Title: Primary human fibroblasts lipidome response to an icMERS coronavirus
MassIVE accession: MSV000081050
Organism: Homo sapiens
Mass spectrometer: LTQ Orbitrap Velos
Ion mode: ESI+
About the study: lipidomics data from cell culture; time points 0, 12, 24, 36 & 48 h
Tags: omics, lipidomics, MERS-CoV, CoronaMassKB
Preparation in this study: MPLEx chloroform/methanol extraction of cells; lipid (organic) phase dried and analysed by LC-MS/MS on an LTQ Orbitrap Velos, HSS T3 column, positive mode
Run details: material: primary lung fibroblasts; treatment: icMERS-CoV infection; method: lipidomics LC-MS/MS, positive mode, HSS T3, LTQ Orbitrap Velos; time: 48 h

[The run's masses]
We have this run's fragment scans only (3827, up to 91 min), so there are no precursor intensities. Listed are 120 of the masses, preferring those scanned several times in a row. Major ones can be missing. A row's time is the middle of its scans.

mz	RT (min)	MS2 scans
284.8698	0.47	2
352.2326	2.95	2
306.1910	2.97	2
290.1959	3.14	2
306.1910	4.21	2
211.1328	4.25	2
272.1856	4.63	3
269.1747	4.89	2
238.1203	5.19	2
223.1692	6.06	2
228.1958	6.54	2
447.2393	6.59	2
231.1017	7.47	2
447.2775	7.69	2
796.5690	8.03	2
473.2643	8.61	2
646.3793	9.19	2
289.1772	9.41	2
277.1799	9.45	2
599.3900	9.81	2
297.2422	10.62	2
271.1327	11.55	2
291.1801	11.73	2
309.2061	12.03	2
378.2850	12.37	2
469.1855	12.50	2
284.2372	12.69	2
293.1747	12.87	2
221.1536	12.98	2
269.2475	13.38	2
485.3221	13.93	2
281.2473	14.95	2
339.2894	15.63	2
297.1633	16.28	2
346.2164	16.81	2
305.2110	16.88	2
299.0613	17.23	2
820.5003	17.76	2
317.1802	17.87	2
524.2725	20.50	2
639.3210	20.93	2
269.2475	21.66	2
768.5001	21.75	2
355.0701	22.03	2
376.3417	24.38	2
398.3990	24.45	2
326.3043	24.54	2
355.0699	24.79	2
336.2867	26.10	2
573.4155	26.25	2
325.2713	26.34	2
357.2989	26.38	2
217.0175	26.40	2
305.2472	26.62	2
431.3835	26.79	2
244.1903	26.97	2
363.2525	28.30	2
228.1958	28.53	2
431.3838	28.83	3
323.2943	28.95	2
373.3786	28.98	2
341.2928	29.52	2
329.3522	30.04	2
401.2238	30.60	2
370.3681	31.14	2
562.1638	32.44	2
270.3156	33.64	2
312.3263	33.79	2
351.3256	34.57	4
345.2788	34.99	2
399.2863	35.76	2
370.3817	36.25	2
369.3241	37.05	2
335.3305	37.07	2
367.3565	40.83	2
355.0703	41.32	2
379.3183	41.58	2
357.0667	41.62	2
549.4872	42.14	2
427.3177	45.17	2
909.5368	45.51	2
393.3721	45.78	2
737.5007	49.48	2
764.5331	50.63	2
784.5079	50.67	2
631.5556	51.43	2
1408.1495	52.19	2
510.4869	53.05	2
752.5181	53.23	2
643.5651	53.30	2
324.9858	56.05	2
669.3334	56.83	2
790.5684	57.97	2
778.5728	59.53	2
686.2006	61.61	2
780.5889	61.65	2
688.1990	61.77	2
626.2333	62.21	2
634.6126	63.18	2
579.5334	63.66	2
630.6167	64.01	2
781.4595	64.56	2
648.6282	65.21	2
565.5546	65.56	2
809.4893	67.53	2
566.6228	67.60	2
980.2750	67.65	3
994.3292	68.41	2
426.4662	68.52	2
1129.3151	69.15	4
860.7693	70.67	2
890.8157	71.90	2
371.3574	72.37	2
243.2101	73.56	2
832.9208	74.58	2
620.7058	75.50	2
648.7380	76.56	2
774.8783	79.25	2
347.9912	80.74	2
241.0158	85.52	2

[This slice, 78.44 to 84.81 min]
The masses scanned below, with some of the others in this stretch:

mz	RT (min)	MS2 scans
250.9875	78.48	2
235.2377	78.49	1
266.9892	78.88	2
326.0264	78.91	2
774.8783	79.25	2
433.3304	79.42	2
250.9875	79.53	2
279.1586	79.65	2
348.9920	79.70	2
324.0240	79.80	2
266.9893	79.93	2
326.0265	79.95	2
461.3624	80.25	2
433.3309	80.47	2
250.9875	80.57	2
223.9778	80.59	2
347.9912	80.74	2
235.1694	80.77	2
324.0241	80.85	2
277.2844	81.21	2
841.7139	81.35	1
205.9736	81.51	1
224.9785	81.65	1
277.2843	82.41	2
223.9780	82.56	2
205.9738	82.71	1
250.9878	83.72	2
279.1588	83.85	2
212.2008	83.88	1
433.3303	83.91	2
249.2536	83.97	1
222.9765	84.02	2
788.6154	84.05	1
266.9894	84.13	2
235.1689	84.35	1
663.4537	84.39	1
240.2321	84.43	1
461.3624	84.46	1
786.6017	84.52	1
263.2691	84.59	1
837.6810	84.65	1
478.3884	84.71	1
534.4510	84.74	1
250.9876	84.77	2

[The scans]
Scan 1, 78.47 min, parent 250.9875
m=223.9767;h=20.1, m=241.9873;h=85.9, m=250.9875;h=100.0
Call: Likely inorganic or metal-containing ion.

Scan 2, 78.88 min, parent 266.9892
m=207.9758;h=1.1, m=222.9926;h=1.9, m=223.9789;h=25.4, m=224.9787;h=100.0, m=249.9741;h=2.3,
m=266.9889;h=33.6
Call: Likely inorganic or metal-containing ion.

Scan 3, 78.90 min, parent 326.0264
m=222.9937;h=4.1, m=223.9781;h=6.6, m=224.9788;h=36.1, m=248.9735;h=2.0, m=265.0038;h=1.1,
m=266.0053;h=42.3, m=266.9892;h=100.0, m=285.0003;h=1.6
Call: Tentative formulas, best first: C12H12N3O4S2+ 0.47. Losses from the precursor: C2H4O2 to 266.0053.

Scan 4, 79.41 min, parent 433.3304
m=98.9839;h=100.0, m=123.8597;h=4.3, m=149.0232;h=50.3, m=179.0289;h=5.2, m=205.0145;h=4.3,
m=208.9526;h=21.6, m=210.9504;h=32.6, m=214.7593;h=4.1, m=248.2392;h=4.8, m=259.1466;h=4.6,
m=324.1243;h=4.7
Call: Ion formula probably C27H45O4+. Much of the strong signal is not assigned to this ion.

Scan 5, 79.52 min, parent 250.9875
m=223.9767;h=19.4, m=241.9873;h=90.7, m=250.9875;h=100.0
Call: Likely inorganic or metal-containing ion.

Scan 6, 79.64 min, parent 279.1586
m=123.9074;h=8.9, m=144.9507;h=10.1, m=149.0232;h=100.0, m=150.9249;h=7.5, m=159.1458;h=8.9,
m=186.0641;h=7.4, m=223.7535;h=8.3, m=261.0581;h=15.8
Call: Likely formula C16H22O4 ([M+H]+, ion C16H23O4+). Class: Benzene and substituted derivatives.
Peak formulas, by exact mass:
  149.0232: C8H5O3+ (C8H18O lost)
Possible structures for C16H22O4 [M+H]+ (probability):
  Octyl hydrogen phthalate, CCCCCCCCOC(=O)c1ccccc1C(=O)O 25%
  Diisobutyl phthalate, CC(C)COC(=O)c1ccccc1C(=O)OCC(C)C 6%
  Dibutyl phthalate, CCCCOC(=O)c1ccccc1C(=O)OCCCC 5%
  not listed 64%

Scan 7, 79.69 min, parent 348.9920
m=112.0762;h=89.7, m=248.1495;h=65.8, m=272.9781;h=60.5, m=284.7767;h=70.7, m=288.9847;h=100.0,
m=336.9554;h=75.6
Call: Likely inorganic or metal-containing ion.

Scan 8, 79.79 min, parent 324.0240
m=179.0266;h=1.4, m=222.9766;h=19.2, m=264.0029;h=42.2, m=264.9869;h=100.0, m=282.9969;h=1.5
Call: Tentative formulas, best first: C8H16KNO8P+ 0.09. Losses from the precursor: C2H4O2 to 264.0029.

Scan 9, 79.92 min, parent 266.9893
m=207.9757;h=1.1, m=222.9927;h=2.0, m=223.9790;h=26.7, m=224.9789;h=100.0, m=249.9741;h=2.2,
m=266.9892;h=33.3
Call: Likely inorganic or metal-containing ion.

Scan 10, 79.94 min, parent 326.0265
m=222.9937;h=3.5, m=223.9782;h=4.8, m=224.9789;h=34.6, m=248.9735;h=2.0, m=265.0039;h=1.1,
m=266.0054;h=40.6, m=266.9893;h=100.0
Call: Tentative formulas, best first: C12H12N3O4S2+ 0.49. Losses from the precursor: C2H4O2 to 266.0054.

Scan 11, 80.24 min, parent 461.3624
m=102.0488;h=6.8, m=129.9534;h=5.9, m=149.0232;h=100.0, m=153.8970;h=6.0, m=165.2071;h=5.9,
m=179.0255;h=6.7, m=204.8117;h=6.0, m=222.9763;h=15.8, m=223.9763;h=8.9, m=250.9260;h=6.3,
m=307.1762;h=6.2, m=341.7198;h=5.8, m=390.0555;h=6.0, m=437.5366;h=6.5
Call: Ion formula probably C29H49O4+. This ion alone may not settle the call.
Peak formulas, by exact mass:
  149.0232: C8H5O3+

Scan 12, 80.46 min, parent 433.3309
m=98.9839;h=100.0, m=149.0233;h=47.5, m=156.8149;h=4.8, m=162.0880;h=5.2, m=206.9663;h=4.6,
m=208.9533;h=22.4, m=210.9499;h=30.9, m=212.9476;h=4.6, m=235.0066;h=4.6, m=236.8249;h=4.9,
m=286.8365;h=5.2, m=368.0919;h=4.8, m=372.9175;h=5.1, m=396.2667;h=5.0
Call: Ion formula probably C27H45O4+. This scan alone may not settle the call. Much of the strong signal is not assigned to this ion.

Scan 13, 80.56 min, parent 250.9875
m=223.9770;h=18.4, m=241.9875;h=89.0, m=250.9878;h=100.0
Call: Likely inorganic or metal-containing ion.

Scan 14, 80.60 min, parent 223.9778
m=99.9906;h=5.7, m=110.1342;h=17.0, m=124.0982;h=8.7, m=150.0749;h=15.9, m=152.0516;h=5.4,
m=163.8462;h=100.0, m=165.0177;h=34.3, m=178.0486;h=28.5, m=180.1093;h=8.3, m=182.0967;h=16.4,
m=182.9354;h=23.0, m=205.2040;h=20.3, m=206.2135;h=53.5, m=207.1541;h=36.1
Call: Likely inorganic or metal-containing ion. This scan alone may not settle the call.

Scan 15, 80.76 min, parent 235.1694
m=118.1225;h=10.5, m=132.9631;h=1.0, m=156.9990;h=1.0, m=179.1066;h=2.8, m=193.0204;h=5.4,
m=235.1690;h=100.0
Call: Losses from the precursor: C4H8 to 179.1066.

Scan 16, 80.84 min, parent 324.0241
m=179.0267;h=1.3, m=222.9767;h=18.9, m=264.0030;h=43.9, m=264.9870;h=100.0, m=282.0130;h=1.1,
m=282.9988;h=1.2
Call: Tentative formulas, best first: C8H16KNO8P+ 0.13. Losses from the precursor: C2H4O2 to 264.0030.

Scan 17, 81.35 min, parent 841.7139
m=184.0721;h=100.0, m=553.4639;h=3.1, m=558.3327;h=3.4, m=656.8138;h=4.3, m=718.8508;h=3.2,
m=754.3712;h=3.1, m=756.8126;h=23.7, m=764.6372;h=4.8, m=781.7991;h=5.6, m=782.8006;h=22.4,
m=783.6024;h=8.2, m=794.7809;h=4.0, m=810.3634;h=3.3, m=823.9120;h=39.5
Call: Lipid: SM 44:2;O2 (C49H97N2O6P, [M+H]+). Sum composition; the individual chains are not resolved.
Peak formulas, by exact mass:
  184.0721: C5H15NO4P+

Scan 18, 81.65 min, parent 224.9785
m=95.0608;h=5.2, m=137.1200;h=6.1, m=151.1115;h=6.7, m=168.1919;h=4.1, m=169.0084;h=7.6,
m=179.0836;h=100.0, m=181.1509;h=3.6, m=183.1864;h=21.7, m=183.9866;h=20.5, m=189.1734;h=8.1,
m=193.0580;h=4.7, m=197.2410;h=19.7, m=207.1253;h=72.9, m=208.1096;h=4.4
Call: No annotation.

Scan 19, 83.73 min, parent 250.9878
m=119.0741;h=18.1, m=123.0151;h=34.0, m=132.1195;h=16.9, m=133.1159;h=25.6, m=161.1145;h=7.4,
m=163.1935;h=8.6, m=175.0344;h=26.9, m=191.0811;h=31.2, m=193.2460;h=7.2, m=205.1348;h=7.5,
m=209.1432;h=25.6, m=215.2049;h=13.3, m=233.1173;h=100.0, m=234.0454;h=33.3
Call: Likely inorganic or metal-containing ion. This scan alone may not settle the call.

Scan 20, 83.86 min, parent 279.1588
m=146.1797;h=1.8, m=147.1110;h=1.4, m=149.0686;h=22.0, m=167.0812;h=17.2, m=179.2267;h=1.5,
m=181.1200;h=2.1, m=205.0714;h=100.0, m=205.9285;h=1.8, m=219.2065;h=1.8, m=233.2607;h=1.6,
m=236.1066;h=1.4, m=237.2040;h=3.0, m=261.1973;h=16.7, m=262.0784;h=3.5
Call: Ion formula C16H23O4+; adduct and structure open. This scan alone may not settle the call. Much of the strong signal is not assigned to this ion.

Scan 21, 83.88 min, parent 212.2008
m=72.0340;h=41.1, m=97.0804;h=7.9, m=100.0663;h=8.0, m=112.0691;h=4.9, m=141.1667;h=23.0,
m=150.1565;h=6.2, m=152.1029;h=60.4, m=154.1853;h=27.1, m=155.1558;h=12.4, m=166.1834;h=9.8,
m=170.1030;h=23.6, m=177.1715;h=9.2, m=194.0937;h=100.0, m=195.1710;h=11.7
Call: Ion formula probably C13H26NO+. Much of the strong signal is not assigned to this ion.

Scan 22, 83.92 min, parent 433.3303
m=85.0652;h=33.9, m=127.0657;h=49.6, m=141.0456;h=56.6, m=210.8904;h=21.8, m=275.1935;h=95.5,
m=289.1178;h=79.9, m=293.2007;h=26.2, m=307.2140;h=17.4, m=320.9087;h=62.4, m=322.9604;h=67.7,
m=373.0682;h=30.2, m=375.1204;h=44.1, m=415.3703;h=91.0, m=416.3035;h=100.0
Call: Losses from the precursor: NH3 to 416.3035. Fragments with one fitting formula: 85.0652 C5H9O+.

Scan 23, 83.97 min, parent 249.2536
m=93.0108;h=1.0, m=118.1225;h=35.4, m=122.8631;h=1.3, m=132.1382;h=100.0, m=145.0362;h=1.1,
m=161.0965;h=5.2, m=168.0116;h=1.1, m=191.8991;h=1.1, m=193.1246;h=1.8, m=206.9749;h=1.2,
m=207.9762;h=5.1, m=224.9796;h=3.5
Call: Fragments with one fitting formula: 132.1382 C7H18NO+, 118.1225 C6H16NO+.

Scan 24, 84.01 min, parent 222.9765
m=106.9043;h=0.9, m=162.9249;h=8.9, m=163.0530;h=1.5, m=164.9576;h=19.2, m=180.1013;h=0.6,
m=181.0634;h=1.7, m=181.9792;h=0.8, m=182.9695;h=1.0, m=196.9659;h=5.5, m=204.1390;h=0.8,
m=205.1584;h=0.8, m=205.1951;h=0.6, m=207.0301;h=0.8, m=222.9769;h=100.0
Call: Likely inorganic or metal-containing ion.

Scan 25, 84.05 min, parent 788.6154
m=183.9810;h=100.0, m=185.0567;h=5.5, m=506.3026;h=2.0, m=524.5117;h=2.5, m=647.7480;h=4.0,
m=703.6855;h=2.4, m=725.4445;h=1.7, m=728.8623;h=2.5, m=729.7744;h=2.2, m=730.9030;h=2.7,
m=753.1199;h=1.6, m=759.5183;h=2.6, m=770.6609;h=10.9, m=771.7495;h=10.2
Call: Ion formula probably C44H87NO8P+. This scan alone may not settle the call.

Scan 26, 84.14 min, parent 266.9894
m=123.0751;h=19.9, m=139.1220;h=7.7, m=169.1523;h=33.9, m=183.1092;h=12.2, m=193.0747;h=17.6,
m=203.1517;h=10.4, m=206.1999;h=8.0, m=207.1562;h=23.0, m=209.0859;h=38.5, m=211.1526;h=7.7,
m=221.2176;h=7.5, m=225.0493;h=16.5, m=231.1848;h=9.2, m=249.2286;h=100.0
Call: Likely inorganic or metal-containing ion. This scan alone may not settle the call.

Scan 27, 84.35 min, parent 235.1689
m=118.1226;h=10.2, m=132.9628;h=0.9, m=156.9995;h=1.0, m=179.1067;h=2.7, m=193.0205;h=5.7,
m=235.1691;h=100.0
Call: Losses from the precursor: C4H8 to 179.1067.

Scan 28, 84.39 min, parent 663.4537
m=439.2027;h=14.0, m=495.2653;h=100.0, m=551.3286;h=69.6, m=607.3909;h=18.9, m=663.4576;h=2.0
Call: Likely Tris(2,4-di-tert-butylphenyl)phosphate, CC(C)(C)c1ccc(OP(=O)(Oc2ccc(C(C)(C)C)cc2C(C)(C)C)Oc2ccc(C(C)(C)C)cc2C(C)(C)C)c(C(C)(C)C)c1 (C42H63O4P, [M+H]+). Class: Organic phosphoric acids and derivatives.
Peak formulas, by exact mass:
  663.4576: precursor
  607.3909: C38H56O4P+ (C4H8 lost)
  551.3286: C34H48O4P+ (C8H16 lost)
  495.2653: C30H40O4P+ (C12H24 lost)
  439.2027: C26H32O4P+
Possible structures for C42H63O4P [M+H]+ (probability):
  Tris(2,4-di-tert-butylphenyl)phosphate, CC(C)(C)c1ccc(OP(=O)(Oc2ccc(C(C)(C)C)cc2C(C)(C)C)Oc2ccc(C(C)(C)C)cc2C(C)(C)C)c(C(C)(C)C)c1 80%
  tris(3,5-ditert-butylphenyl) phosphate, CC(C)(C)c1cc(OP(=O)(Oc2cc(C(C)(C)C)cc(C(C)(C)C)c2)Oc2cc(C(C)(C)C)cc(C(C)(C)C)c2)cc(C(C)(C)C)c1 4%
  not listed 16%

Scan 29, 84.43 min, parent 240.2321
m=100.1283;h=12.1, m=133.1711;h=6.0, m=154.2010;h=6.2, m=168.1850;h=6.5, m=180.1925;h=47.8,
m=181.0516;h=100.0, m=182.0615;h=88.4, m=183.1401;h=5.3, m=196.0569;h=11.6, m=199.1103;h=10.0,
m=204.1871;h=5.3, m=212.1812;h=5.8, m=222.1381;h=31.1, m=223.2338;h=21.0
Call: Ion formula probably C15H30NO+. This ion alone may not settle the call. Much of the strong signal is not assigned to this ion.

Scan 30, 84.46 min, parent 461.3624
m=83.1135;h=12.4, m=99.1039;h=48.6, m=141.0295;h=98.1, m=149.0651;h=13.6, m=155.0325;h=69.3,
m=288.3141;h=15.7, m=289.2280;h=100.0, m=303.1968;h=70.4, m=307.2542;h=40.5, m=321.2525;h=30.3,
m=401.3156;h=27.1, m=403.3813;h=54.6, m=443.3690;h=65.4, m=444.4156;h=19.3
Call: Ion formula C29H49O4+; adduct and structure open. This scan alone may not settle the call. Much of the strong signal is not assigned to this ion.

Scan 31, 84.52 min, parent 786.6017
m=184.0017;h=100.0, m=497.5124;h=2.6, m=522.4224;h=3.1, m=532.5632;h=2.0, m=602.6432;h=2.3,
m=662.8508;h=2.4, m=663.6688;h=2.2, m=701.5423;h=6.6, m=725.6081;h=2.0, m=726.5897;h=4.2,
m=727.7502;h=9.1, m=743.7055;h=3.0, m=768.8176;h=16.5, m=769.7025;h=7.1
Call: Ion formula probably C44H85NO8P+. This scan alone may not settle the call.

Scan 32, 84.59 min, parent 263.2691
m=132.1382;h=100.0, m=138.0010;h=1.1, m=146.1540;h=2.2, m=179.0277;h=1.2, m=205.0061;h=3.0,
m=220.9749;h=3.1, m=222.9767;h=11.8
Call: Ion formula probably C14H35N2O2+.
Peak formulas, by exact mass:
  132.1382: C7H18NO+ (C7H17NO lost)

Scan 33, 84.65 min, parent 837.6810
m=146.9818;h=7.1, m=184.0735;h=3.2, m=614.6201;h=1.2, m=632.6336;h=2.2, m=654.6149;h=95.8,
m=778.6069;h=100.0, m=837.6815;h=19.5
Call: Probably SM 42:1;O2, C47H95N2O6P, as [M+Na]+.
Peak formulas, by exact mass:
  837.6815: precursor
  778.6069: C44H86NNaO6P+ (C3H9N lost)
  146.9818: C2H5NaO4P+

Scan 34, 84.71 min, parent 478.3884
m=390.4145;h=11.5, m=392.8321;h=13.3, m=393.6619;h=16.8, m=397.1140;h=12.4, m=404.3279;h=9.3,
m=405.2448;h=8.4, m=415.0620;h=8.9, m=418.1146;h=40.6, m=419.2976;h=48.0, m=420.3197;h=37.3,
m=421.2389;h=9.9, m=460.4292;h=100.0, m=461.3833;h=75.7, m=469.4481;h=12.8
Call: Ion formula probably C29H52NO4+. Much of the strong signal is not assigned to this ion.

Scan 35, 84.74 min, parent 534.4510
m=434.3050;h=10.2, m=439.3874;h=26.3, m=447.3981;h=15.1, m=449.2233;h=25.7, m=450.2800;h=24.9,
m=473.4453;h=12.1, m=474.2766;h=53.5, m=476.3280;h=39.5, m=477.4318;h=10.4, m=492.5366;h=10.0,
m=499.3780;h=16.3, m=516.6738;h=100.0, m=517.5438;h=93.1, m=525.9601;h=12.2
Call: Ion formula probably C33H60NO4+. Much of the strong signal is not assigned to this ion.

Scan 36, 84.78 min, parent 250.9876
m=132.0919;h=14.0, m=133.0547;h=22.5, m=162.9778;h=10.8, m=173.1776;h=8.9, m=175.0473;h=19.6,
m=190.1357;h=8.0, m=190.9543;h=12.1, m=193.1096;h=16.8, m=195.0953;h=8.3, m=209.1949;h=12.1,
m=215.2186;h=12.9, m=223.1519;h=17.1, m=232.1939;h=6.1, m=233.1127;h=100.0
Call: Likely inorganic or metal-containing ion. This scan alone may not settle the call.

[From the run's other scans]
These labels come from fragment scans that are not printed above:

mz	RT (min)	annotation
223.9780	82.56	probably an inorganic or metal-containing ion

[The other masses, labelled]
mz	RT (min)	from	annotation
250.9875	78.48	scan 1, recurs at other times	probably an inorganic or metal-containing ion (perhaps background, or a peak's tail)
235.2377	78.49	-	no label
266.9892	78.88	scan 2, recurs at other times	probably an inorganic or metal-containing ion (perhaps background, or a peak's tail)
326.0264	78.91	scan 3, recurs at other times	no label (perhaps background, or a peak's tail)
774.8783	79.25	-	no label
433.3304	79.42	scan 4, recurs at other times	tentatively C27H45O4+ (the spectrum may be mixed) (perhaps background, or a peak's tail)
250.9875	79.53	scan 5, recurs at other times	probably an inorganic or metal-containing ion (perhaps background, or a peak's tail)
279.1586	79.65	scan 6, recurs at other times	probably C16H22O4 [M+H]+ (perhaps background, or a peak's tail)
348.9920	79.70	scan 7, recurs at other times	probably an inorganic or metal-containing ion (perhaps background, or a peak's tail)
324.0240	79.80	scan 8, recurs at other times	no label (perhaps background, or a peak's tail)
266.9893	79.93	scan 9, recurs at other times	probably an inorganic or metal-containing ion (perhaps background, or a peak's tail)
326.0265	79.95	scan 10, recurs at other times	no label (perhaps background, or a peak's tail)
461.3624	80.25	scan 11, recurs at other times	tentatively C29H49O4+ (perhaps background, or a peak's tail)
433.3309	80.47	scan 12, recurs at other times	tentatively C27H45O4+ (the spectrum may be mixed) (perhaps background, or a peak's tail)
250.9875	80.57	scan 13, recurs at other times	probably an inorganic or metal-containing ion (perhaps background, or a peak's tail)
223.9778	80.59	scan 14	probably an inorganic or metal-containing ion
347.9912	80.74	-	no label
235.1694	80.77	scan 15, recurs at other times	no label (perhaps background, or a peak's tail)
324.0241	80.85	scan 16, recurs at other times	no label (perhaps background, or a peak's tail)
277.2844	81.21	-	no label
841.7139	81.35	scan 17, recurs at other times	SM 44:2;O2, C49H97N2O6P [M+H]+ (perhaps background, or a peak's tail)
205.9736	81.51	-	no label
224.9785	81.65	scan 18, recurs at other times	no label (perhaps background, or a peak's tail)
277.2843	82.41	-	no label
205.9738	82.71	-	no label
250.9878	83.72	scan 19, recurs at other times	probably an inorganic or metal-containing ion (perhaps background, or a peak's tail)
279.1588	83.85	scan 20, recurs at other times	probably C16H23O4+ (the spectrum may be mixed) (perhaps background, or a peak's tail)
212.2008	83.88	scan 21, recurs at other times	tentatively C13H26NO+ (the spectrum may be mixed) (perhaps background, or a peak's tail)
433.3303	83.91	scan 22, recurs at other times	no label (perhaps background, or a peak's tail)
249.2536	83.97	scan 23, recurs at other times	no label (perhaps background, or a peak's tail)
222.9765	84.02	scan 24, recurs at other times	probably an inorganic or metal-containing ion (perhaps background, or a peak's tail)
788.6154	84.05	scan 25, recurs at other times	tentatively C44H87NO8P+ (perhaps background, or a peak's tail)
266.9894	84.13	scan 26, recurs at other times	probably an inorganic or metal-containing ion (perhaps background, or a peak's tail)
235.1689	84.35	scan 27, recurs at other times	no label (perhaps background, or a peak's tail)
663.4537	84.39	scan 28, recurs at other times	likely Tris(2,4-di-tert-butylphenyl)phosphate, C42H63O4P [M+H]+, usually a lab contaminant (perhaps background, or a peak's tail)
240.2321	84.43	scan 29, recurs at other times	tentatively C15H30NO+ (the spectrum may be mixed) (perhaps background, or a peak's tail)
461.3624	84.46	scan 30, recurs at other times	probably C29H49O4+ (the spectrum may be mixed) (perhaps background, or a peak's tail)
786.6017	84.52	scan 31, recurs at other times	tentatively C44H85NO8P+ (perhaps background, or a peak's tail)
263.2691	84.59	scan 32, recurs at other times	tentatively C14H35N2O2+ (perhaps background, or a peak's tail)
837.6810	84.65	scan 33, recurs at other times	likely SM 42:1;O2, C47H95N2O6P [M+Na]+ (perhaps background, or a peak's tail)
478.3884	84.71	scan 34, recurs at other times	tentatively C29H52NO4+ (the spectrum may be mixed) (perhaps background, or a peak's tail)
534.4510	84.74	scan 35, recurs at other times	tentatively C33H60NO4+ (the spectrum may be mixed) (perhaps background, or a peak's tail)
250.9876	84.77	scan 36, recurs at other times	probably an inorganic or metal-containing ion (perhaps background, or a peak's tail)